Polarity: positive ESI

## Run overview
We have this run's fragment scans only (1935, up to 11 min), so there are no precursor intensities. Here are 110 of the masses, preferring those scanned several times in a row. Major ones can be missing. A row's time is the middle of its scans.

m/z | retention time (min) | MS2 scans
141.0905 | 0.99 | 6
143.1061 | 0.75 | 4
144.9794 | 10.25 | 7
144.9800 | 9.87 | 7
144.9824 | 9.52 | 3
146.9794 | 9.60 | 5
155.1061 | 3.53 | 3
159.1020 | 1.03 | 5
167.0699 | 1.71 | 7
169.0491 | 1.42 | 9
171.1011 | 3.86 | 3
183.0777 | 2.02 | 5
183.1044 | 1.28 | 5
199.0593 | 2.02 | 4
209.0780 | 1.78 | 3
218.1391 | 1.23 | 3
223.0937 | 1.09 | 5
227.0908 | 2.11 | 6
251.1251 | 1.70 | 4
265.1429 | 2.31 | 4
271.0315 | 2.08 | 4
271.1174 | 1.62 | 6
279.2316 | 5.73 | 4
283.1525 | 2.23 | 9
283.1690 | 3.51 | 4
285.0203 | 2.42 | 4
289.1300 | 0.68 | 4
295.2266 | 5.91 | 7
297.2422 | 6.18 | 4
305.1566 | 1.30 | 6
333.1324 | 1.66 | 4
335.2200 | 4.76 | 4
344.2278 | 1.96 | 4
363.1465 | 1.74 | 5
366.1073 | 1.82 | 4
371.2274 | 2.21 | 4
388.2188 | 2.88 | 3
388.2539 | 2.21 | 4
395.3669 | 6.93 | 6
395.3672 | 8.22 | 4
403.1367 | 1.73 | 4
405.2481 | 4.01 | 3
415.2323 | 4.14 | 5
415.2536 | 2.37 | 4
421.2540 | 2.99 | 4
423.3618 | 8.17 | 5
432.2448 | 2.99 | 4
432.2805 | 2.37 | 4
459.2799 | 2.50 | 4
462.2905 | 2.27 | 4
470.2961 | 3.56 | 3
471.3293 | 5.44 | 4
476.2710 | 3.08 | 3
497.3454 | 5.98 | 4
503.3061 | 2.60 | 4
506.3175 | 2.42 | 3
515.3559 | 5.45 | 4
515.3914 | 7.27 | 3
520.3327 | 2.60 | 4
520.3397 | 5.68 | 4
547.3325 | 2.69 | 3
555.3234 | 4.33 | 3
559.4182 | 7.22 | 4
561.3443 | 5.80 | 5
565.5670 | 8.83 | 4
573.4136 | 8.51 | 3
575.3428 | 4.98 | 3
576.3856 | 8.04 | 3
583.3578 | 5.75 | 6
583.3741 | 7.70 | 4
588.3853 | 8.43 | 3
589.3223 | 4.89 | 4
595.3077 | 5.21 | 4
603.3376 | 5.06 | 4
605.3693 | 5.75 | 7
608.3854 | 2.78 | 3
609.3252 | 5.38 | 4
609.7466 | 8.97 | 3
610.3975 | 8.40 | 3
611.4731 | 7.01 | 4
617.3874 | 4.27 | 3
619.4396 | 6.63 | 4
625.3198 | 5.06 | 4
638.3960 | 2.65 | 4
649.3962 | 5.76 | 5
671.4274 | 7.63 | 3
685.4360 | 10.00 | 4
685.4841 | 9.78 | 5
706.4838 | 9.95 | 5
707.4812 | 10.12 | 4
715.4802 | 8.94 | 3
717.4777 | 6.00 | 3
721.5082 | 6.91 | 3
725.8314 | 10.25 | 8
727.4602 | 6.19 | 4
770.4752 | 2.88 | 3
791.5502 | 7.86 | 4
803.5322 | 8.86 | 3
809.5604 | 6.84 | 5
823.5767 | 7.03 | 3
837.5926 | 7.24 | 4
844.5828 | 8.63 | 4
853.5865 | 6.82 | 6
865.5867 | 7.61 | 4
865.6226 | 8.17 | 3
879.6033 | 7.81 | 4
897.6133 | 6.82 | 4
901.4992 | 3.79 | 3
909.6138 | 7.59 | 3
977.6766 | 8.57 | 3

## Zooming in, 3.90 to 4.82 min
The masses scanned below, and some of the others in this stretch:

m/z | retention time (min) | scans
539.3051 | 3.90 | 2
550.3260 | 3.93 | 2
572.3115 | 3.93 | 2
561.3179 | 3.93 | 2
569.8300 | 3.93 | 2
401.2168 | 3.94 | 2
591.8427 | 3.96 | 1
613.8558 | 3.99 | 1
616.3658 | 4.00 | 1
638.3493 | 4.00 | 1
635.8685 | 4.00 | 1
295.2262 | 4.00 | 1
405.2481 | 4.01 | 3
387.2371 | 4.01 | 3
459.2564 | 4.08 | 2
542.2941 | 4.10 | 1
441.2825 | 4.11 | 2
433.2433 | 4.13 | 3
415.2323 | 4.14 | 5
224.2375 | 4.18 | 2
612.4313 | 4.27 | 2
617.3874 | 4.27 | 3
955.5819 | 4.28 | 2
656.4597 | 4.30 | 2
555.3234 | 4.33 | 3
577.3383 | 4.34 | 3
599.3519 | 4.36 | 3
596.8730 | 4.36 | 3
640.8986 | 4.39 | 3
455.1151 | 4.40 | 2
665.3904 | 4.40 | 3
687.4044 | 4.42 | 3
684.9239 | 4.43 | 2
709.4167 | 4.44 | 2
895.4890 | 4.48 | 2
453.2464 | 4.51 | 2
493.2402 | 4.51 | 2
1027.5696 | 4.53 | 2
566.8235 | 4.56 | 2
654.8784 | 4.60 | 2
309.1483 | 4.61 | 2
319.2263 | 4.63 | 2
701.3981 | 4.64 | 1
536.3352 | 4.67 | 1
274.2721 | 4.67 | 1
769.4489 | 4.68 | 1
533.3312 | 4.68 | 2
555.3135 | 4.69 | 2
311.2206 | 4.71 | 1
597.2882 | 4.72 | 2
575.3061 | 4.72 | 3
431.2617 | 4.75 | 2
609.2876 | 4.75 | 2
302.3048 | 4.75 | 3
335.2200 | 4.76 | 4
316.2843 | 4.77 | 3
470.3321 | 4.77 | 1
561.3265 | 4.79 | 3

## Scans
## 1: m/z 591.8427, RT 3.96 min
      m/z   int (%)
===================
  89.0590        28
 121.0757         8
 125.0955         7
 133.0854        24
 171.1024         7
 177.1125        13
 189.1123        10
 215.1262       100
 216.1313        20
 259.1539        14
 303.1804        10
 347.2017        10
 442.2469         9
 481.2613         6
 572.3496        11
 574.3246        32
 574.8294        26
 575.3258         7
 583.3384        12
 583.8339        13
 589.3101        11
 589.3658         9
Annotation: By mass alone: 133.0854 C6H13O3+, 125.0955 C8H13O+, 121.0757 C7H9N2+, 89.0590 C4H9O2+. Possible markers: 133.0854 (polyethylene glycol unit), 89.0590 (polyethylene glycol unit).

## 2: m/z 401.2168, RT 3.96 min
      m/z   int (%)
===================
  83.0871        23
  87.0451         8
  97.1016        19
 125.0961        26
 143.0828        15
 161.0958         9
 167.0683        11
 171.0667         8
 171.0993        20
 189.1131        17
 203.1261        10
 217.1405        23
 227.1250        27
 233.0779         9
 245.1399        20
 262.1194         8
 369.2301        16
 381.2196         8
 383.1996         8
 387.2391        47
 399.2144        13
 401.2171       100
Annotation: Tentative composition C20H33O8+.

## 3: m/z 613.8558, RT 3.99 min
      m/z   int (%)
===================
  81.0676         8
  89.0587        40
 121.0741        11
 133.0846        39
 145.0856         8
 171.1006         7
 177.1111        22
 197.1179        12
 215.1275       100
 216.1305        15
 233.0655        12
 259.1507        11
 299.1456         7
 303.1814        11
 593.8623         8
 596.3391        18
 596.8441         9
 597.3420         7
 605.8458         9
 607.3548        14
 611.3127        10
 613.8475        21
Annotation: By mass alone: 145.0856 C7H13O3+, 89.0587 C4H9O2+. Possible markers: 89.0587 (polyethylene glycol unit).

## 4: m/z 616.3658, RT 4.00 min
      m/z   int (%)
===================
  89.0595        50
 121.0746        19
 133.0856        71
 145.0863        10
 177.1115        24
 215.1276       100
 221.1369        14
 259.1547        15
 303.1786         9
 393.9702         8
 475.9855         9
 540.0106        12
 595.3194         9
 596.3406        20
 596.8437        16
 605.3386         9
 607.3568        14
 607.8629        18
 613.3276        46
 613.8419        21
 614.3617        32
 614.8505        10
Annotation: By mass alone: 133.0856 C6H13O3+, 89.0595 C4H9O2+. Possible markers: 133.0856 (polyethylene glycol unit), 89.0595 (polyethylene glycol unit).

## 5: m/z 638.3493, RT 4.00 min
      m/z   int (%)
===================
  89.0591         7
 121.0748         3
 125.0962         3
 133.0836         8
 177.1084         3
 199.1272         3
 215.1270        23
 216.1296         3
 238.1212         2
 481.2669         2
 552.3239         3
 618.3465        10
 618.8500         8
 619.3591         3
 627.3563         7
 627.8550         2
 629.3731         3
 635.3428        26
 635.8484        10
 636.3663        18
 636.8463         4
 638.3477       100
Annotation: By mass alone: 125.0962 C8H13O+, 121.0748 C7H9N2+, 89.0591 C4H9O2+. Possible markers: 89.0591 (polyethylene glycol unit).

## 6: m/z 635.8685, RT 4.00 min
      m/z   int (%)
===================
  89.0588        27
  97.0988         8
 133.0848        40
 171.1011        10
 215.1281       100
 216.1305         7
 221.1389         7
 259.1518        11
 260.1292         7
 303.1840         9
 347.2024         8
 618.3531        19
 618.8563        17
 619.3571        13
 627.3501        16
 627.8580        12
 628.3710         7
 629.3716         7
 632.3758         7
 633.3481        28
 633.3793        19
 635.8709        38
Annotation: By mass alone: 171.1011 C9H15O3+, 89.0588 C4H9O2+. Possible markers: 89.0588 (polyethylene glycol unit).

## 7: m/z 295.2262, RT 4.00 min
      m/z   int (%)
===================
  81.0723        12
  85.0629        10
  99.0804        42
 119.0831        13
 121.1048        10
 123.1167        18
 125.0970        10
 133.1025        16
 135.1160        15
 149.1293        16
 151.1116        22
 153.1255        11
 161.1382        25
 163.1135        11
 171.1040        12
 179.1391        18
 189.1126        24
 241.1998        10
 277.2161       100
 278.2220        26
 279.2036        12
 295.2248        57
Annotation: The ion is C18H31O3+.

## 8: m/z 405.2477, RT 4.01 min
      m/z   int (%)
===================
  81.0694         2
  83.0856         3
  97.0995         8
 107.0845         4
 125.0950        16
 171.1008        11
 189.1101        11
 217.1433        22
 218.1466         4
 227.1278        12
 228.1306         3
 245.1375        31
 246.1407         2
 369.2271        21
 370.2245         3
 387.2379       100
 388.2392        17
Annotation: Tentative composition C20H37O8+.
Fragment ions:
107.0845: C8H11+
125.0950: C8H13O+
171.1008: C9H15O3+
217.1433: C11H21O4+
227.1278: C12H19O4+
245.1375: C12H21O5+
369.2271: C20H33O6+ (loss of 2 H2O)
387.2379: C20H35O7+ (loss of H2O)

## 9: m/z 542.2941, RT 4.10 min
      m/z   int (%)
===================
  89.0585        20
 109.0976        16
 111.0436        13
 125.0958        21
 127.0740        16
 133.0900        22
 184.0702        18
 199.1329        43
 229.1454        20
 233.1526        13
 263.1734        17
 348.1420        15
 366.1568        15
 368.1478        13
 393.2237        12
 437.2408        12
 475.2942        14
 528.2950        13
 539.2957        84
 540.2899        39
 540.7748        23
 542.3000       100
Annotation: By mass alone: 125.0958 C8H13O+, 111.0436 C6H7O2+.

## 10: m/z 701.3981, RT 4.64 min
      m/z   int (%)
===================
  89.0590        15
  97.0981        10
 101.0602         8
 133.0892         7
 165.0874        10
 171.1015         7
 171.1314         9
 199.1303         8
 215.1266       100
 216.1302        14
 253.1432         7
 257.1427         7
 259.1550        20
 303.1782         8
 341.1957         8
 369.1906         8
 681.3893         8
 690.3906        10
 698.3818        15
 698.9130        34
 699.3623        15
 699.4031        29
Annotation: By mass alone: 171.1015 C9H15O3+, 89.0590 C4H9O2+. Possible markers: 89.0590 (polyethylene glycol unit).

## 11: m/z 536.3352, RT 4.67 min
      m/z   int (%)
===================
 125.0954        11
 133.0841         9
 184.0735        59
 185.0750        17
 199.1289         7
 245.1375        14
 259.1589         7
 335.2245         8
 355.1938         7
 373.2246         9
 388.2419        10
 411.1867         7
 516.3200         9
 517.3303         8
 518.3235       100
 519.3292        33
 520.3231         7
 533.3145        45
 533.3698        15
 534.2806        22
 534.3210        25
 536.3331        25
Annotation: The ion is C26H51NO8P+. A better scan would help confirm this.

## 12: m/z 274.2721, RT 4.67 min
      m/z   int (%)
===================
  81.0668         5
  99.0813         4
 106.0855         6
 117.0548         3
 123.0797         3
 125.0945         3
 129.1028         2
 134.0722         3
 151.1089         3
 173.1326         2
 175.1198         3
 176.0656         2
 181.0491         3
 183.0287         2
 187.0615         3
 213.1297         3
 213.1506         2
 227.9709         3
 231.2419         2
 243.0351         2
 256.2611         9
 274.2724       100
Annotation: Losses from the precursor: H2O to 256.2611. By mass alone: 106.0855 C4H12NO2+.

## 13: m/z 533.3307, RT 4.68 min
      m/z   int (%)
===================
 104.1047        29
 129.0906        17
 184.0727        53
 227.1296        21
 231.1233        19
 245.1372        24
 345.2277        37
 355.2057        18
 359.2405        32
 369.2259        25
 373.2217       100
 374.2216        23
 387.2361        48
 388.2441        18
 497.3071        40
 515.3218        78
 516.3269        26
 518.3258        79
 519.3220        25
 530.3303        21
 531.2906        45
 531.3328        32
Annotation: Losses from the precursor: 2 H2O to 497.3071. By mass alone: 129.0906 C7H13O2+.

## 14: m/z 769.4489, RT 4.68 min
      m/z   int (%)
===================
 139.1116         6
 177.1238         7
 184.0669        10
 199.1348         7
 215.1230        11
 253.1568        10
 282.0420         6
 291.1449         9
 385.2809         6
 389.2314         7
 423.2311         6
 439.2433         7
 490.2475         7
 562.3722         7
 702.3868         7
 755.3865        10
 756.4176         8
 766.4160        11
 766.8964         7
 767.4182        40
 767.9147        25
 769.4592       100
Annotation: By mass alone: 139.1116 C9H15O+.

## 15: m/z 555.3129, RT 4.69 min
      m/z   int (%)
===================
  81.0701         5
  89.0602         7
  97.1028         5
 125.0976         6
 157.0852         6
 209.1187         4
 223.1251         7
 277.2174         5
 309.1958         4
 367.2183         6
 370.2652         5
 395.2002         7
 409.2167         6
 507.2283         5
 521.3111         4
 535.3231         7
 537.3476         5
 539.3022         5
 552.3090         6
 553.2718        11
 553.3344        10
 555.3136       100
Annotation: Tentative composition C27H48NaO10+. Another ion of the same compound would help confirm this.

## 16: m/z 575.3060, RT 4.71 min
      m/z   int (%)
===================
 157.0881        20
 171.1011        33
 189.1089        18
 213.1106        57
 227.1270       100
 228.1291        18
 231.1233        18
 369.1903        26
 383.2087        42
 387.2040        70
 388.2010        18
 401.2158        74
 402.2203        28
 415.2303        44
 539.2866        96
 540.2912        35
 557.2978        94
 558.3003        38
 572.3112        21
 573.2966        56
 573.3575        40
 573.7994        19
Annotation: Tentative composition C28H47O12+. A better scan would help confirm this.

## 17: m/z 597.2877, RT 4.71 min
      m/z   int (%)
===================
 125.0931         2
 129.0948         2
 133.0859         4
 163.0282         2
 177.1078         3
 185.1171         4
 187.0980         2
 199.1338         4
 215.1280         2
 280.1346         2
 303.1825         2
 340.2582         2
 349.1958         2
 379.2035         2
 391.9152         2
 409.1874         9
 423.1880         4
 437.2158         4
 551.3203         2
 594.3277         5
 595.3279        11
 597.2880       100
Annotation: Tentative composition C28H46NaO12+. A better scan would help confirm this.

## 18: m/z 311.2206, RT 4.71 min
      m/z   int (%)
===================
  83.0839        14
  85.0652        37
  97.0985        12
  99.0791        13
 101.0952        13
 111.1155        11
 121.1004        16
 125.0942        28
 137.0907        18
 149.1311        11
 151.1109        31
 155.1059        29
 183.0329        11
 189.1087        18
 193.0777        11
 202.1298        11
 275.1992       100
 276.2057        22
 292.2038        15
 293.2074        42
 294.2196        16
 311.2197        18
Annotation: Tentative composition C18H31O4+. A better scan would help confirm this.
Fragment ions:
85.0652: C5H9O+
99.0791: C6H11O+
101.0952: C6H13O+
111.1155: C8H15+
121.1004: C9H13+
149.1311: C11H17+
151.1109: C10H15O+
155.1059: C9H15O2+
275.1992: C18H27O2+ (loss of 2 H2O)
311.2197: C18H31O4+ (precursor)

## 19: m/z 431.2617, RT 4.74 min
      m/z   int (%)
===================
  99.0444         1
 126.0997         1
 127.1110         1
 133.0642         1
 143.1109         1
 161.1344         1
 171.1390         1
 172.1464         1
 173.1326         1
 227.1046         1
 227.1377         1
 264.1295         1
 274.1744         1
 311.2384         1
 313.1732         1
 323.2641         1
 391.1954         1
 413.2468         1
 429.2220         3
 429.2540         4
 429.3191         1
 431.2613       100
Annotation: Tentative composition C20H40NaO8+. Another ion of the same compound would help confirm this.

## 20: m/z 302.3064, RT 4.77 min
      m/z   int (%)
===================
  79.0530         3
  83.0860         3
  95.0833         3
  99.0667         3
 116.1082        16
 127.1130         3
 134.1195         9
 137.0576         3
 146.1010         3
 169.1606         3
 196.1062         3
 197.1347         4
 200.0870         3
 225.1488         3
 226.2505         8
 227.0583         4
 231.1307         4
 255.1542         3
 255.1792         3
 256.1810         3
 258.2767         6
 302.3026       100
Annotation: The ion is C18H40NO2+. A better scan would help confirm this.

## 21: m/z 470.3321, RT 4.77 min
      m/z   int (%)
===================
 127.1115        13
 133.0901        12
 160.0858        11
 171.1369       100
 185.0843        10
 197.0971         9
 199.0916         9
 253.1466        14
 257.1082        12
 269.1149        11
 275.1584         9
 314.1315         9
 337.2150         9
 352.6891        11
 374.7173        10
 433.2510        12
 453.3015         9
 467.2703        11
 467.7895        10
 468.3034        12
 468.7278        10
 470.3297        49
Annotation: The ion is C22H48NO9+. A better scan would help confirm this.

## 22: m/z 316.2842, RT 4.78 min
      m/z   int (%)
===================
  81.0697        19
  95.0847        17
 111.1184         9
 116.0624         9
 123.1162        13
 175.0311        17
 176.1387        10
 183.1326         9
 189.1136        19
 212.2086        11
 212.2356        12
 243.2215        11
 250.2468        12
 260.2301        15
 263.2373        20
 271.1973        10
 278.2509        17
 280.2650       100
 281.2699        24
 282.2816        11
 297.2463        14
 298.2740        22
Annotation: Tentative composition C18H38NO3+.

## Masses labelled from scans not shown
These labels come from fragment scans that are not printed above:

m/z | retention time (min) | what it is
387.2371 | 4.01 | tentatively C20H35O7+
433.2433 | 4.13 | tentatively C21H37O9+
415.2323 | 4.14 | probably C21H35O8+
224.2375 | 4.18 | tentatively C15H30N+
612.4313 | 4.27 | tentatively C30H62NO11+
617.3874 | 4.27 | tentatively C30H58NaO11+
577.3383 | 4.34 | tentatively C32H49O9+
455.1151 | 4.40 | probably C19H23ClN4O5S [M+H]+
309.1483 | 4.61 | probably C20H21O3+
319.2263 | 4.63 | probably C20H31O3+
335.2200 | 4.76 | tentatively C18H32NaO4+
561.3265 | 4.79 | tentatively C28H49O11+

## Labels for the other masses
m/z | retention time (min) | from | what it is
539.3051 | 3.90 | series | likely a PEG-type polymer or detergent, in a series with steps of C2H4O
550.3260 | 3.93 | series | likely a PEG-type polymer or detergent, in a series with steps of C2H4O
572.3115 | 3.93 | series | likely a PEG-type polymer or detergent, in a series with steps of C2H4O
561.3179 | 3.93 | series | likely a PEG-type polymer or detergent, in a series with steps of C2H4O
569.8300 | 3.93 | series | likely a PEG-type polymer or detergent, in a series with steps of C2H4O
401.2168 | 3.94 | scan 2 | tentatively C20H33O8+
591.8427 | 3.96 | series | likely a PEG-type polymer or detergent, in a series with steps of C2H4O
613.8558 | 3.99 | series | likely a PEG-type polymer or detergent, in a series with steps of C2H4O
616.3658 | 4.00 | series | likely a PEG-type polymer or detergent, in a series with steps of C2H4O
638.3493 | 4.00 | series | likely a PEG-type polymer or detergent, in a series with steps of C2H4O
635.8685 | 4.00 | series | likely a PEG-type polymer or detergent, in a series with steps of C2H4O
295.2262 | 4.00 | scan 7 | probably C18H31O3+
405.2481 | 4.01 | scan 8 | tentatively C20H37O8+
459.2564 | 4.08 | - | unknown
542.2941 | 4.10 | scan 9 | unknown
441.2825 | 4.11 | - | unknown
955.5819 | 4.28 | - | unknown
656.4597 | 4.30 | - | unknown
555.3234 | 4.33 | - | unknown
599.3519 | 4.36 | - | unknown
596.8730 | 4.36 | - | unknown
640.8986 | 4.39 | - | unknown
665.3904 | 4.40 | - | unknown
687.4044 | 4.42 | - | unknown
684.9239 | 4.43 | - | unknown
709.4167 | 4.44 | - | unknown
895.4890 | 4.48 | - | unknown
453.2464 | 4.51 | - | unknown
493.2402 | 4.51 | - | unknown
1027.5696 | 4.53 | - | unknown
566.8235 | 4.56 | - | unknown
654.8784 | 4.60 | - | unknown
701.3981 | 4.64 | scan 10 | unknown
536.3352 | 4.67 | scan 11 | probably C26H51NO8P+
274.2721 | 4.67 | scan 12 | unknown
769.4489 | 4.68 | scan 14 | unknown
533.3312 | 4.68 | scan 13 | unknown
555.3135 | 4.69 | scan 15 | tentatively C27H48NaO10+
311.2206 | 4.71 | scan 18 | tentatively C18H31O4+
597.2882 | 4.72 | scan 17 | tentatively C28H46NaO12+
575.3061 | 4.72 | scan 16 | tentatively C28H47O12+
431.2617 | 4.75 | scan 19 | tentatively C20H40NaO8+
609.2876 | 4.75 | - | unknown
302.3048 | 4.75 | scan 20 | probably C18H40NO2+
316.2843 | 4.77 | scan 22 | tentatively C18H38NO3+
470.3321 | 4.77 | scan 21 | probably C22H48NO9+